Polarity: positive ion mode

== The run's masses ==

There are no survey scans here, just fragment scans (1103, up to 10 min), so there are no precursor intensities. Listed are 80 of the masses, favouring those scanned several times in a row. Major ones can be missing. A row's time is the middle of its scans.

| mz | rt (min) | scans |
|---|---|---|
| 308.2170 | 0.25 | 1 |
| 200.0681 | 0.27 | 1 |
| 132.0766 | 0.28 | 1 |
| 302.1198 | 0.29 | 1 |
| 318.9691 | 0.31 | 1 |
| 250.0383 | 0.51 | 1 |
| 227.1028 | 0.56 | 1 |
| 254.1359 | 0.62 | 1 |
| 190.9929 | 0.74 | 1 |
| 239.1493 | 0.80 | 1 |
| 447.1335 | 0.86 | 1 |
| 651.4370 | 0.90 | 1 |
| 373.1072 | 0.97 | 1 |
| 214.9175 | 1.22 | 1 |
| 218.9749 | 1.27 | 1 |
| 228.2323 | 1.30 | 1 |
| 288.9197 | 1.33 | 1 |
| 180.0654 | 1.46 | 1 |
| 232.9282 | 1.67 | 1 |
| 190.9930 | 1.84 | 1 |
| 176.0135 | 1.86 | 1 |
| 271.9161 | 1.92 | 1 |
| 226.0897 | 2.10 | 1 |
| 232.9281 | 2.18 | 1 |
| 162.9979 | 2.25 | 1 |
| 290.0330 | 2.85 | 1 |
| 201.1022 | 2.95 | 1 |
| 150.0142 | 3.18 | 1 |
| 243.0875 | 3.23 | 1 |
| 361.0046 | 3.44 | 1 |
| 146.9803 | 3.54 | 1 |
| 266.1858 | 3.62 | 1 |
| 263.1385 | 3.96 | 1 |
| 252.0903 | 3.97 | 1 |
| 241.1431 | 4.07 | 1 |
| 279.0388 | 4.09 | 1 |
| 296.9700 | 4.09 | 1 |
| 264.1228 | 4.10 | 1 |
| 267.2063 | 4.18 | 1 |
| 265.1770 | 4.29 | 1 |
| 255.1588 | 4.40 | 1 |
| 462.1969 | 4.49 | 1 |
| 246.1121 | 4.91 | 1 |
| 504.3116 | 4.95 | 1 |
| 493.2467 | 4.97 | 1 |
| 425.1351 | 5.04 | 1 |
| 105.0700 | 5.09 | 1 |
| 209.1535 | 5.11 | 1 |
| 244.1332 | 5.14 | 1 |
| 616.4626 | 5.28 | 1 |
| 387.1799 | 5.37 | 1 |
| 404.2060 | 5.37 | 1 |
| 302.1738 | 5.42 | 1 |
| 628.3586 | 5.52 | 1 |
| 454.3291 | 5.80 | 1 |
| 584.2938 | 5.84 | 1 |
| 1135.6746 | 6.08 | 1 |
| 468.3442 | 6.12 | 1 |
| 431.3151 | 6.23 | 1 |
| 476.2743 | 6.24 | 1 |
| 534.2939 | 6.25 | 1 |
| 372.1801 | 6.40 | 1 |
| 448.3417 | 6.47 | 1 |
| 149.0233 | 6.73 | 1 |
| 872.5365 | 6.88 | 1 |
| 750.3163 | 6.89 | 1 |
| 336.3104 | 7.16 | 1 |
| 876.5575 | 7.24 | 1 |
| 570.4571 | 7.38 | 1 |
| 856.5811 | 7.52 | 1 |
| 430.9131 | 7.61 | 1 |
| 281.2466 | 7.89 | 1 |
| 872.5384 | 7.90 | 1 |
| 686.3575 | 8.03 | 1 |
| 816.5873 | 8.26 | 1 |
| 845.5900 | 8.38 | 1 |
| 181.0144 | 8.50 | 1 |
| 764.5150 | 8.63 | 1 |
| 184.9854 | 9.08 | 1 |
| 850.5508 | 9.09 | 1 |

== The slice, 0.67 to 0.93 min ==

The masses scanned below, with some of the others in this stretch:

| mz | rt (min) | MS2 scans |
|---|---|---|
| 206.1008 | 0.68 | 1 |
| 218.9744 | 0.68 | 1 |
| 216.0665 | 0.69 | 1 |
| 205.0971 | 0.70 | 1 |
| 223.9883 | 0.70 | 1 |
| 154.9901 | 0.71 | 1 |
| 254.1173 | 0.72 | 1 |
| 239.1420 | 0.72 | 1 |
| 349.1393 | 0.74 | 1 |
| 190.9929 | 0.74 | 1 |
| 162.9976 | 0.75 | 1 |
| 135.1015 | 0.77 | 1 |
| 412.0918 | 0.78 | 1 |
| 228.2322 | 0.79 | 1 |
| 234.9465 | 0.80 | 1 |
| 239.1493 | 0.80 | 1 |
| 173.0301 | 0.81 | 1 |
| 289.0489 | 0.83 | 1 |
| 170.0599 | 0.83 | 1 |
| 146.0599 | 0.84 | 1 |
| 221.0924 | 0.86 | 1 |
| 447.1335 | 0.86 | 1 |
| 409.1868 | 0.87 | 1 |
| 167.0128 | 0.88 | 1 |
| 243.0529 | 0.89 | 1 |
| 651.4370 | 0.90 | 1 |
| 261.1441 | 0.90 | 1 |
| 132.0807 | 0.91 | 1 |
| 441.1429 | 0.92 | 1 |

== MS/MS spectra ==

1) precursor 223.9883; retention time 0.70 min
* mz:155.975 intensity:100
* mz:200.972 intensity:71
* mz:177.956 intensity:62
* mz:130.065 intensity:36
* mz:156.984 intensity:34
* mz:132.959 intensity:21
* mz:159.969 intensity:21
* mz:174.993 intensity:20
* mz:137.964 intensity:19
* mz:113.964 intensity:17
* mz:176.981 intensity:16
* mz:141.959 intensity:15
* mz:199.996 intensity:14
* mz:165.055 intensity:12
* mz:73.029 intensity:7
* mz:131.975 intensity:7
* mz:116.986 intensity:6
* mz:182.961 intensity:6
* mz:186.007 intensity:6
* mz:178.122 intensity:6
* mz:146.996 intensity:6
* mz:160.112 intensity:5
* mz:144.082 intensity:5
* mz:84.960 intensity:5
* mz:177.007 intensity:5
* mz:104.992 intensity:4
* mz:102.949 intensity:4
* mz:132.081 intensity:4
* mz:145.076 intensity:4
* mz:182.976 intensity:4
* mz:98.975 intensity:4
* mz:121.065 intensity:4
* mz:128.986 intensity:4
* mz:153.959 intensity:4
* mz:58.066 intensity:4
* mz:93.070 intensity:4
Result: Likely inorganic or metal-containing ion. Estimated probability 0.80.

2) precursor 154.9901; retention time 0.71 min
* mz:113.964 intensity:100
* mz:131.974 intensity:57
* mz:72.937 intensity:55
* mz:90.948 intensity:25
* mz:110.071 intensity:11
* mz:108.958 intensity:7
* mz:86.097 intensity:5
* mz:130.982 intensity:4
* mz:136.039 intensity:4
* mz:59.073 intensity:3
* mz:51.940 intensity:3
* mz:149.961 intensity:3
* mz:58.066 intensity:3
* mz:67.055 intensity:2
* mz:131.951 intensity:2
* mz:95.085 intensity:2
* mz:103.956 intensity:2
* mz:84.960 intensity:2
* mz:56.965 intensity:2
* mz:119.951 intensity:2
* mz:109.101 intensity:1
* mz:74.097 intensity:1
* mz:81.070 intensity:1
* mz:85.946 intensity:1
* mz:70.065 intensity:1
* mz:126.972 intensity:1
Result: Likely inorganic or metal-containing ion. Estimated probability 0.80.

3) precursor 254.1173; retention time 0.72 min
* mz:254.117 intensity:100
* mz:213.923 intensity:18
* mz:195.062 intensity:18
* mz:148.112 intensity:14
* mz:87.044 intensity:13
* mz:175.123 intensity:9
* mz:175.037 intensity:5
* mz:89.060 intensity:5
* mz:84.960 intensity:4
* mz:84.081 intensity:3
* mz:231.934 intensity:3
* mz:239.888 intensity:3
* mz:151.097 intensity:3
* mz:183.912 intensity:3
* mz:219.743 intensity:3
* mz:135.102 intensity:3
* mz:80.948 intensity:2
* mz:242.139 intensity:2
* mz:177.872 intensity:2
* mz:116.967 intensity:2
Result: Small ions: 151.097 C6H15O4+, 148.112 C10H14N+, 89.060 C4H9O2+, 87.044 C4H7O2+, 84.081 C5H10N+.

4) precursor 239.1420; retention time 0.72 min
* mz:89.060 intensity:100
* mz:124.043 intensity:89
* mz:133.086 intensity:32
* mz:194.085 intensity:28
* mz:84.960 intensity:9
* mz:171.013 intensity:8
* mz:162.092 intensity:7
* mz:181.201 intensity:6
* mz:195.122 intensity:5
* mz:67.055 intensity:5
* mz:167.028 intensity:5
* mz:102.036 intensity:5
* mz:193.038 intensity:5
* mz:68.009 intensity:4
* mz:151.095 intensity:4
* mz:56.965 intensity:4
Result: Candidate ion formulas, none certain: C9H23N2O3S+ 0.39. Losses from the precursor: C2H7N to 194.085. Small ions: 133.086 C6H13O3+, 89.060 C4H9O2+, 67.055 C5H7+.

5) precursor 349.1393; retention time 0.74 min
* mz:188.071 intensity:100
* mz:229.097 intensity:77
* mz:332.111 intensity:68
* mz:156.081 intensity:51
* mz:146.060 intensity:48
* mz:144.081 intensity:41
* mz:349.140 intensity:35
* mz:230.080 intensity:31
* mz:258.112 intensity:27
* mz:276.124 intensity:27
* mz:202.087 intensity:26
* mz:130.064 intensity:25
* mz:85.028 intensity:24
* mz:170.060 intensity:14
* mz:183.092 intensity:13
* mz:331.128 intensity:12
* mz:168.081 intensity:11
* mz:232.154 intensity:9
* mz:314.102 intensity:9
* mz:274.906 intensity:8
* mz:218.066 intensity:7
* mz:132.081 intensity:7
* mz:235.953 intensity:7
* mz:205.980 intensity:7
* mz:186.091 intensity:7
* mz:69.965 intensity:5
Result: Ion C17H21N2O6+, likely [M+H]+ of C17H20N2O6; structure open. Estimated probability 0.83.

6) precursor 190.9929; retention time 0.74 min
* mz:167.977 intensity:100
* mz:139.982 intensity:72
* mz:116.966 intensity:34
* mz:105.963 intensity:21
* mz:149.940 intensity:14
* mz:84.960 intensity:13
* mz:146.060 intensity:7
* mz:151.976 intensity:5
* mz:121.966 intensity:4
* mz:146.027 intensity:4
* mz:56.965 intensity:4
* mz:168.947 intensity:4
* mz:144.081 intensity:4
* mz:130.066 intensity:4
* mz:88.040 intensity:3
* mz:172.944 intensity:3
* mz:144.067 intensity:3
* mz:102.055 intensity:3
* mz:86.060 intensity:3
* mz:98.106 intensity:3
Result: Likely inorganic or metal-containing ion. Estimated probability 0.80.

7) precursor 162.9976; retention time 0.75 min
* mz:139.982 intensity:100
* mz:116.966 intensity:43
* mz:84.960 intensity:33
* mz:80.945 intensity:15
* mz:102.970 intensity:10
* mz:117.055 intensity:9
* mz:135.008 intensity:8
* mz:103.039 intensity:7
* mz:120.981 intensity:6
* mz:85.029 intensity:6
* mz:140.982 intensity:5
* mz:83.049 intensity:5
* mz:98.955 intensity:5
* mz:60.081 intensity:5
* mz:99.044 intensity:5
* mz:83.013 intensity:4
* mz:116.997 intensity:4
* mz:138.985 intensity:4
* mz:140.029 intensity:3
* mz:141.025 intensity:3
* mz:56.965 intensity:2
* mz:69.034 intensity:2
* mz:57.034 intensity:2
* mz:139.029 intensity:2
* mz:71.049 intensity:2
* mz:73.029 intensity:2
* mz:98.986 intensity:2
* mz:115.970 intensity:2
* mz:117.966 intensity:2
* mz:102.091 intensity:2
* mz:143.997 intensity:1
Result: Unknown.

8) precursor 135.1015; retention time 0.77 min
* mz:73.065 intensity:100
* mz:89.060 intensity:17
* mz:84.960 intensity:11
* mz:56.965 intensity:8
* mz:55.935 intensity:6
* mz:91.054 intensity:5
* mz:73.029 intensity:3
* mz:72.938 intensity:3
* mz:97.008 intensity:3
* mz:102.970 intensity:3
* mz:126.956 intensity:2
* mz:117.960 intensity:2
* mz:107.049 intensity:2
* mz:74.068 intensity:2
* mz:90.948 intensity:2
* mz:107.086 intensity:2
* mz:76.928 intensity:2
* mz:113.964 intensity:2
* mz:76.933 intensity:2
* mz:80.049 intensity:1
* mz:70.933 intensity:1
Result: Assigned product ions: 89.060 C4H9O2+, 73.065 C4H9O+. Likely 2-(2-Ethoxyethoxy)ethanol, CCOCCOCCO (C6H14O3, [M+H]+). Estimated probability 0.80.
Ranked candidates for C6H14O3 [M+H]+:
  0.80 2-(2-Ethoxyethoxy)ethanol, CCOCCOCCO
  0.20 other

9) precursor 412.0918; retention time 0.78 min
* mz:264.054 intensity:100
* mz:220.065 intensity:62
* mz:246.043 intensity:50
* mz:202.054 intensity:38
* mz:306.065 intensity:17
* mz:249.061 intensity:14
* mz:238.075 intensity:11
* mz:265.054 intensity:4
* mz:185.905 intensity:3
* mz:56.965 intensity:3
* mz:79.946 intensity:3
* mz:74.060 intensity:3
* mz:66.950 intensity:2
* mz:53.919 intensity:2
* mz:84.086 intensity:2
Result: Not annotated.

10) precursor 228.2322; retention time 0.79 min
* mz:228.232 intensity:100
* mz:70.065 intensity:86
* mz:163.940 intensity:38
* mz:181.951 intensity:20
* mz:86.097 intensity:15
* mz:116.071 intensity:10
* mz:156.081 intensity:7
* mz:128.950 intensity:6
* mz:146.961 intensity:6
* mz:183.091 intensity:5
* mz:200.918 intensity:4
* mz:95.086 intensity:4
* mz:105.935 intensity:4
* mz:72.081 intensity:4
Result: Tentative composition C14H30NO+. This spectrum alone may not be enough to confirm it. Estimated probability 0.69.
Ranked candidates for C14H29NO [M+H]+:
  0.36 Tetradecanamide, CCCCCCCCCCCCCC(N)=O
  0.64 other

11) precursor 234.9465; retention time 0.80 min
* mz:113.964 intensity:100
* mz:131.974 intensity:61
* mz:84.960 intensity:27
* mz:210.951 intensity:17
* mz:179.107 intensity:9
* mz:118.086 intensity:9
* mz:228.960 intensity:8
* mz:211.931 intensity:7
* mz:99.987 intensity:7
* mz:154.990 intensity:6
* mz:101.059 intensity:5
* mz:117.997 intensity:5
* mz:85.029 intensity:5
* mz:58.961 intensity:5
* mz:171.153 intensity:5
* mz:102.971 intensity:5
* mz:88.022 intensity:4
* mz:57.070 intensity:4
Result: Likely inorganic or metal-containing ion. Estimated probability 0.80.

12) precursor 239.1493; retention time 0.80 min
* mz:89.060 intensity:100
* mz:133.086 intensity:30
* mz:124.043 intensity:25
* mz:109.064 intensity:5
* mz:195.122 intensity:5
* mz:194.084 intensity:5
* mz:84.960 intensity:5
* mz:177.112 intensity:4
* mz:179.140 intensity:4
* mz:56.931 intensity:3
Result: Assigned ions: 195.122 C8H19O5+, 177.112 C8H17O4+, 133.086 C6H13O3+, 109.064 C7H9O+, 89.060 C4H9O2+. Likely pentaethylene glycol, OCCOCCOCCOCCOCCO or a close isomer (C10H22O6, [M+H]+). Estimated probability 0.80.
Ranked candidates for C10H22O6 [M+H]+:
  0.43 pentaethylene glycol, OCCOCCOCCOCCOCCO
  0.57 other

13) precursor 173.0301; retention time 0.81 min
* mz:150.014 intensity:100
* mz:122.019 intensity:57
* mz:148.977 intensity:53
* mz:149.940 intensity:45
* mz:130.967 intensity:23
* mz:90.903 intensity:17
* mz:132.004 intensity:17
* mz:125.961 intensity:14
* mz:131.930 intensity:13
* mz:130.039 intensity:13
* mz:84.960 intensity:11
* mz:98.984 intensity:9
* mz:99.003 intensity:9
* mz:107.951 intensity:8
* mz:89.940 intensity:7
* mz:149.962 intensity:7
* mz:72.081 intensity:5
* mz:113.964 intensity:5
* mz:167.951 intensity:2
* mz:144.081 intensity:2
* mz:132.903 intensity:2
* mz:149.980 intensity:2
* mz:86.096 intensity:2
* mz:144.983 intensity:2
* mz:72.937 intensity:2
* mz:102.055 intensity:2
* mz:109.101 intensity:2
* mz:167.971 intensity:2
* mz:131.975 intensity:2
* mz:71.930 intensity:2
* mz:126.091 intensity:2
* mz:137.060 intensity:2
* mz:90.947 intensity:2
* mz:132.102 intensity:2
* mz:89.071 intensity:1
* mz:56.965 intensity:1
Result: Likely inorganic or metal-containing ion. Estimated probability 0.80.

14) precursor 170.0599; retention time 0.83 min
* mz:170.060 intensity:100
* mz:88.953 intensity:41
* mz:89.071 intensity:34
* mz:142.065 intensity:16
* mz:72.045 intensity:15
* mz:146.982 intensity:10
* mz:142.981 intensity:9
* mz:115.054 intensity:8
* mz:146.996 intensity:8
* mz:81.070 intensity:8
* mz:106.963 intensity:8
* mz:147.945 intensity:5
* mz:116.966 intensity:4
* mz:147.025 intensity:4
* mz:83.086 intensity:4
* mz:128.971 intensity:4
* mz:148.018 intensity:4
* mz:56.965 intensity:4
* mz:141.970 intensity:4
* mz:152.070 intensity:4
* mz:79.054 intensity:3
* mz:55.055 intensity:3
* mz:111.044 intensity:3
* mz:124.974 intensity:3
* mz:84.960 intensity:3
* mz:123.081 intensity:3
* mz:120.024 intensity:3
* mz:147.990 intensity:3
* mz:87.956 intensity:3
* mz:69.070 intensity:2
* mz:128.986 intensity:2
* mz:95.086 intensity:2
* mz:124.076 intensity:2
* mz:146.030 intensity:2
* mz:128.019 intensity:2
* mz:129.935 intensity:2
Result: The ion is C11H8NO+. This scan alone may not settle the call.

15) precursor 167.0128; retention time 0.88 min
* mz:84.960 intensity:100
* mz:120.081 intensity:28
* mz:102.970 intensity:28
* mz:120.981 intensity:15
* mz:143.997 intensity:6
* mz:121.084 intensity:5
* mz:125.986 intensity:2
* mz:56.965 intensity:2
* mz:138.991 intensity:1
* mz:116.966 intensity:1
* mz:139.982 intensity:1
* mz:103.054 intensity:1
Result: Likely calcium adduct ion: CaC5H7N2O2+. Estimated probability 0.86.

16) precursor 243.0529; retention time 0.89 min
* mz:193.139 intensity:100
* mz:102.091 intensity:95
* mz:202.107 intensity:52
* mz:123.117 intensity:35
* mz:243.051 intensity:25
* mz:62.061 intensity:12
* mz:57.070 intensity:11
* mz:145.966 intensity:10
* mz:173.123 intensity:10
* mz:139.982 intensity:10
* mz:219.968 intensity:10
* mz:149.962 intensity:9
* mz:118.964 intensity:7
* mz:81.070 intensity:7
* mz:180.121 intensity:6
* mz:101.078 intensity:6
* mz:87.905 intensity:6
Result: Tentative composition C11H12KN2O2+. Another ion of the same compound would help confirm this.

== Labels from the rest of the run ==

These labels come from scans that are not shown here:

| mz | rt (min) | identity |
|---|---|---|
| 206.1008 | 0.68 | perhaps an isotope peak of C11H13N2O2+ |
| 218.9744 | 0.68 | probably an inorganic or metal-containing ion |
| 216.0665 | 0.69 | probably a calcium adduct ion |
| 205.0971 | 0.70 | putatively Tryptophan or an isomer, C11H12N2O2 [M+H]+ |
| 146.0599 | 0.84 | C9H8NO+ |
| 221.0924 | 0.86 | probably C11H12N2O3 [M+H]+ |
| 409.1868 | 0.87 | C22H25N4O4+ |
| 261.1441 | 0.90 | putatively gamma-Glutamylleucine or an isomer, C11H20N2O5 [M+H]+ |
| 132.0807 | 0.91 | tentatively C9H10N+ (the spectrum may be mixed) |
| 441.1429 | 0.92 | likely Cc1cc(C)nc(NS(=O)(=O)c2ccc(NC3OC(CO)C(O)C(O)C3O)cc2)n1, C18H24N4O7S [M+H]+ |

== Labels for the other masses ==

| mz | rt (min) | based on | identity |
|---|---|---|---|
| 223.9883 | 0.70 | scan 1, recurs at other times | probably an inorganic or metal-containing ion (perhaps background, or a peak's tail) |
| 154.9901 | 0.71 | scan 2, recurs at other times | probably an inorganic or metal-containing ion (perhaps background, or a peak's tail) |
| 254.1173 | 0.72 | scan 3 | unassigned |
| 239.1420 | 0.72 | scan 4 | unassigned |
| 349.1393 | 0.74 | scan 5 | probably C17H20N2O6 [M+H]+ |
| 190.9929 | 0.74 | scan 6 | probably an inorganic or metal-containing ion |
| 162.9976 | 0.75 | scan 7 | unassigned |
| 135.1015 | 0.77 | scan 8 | likely 2-(2-Ethoxyethoxy)ethanol, C6H14O3 [M+H]+, usually a lab contaminant |
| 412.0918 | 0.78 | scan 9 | unassigned |
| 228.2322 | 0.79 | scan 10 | tentatively C14H30NO+ |
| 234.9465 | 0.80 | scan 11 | probably an inorganic or metal-containing ion |
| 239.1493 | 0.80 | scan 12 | likely pentaethylene glycol or an isomer, C10H22O6 [M+H]+, usually a lab contaminant |
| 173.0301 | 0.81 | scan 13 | probably an inorganic or metal-containing ion |
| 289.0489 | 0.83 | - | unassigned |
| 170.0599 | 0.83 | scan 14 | probably C11H8NO+ |
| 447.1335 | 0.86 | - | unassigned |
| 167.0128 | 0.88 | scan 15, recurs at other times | probably a calcium adduct ion (perhaps background, or a peak's tail) |
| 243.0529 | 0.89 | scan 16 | tentatively C11H12KN2O2+ |
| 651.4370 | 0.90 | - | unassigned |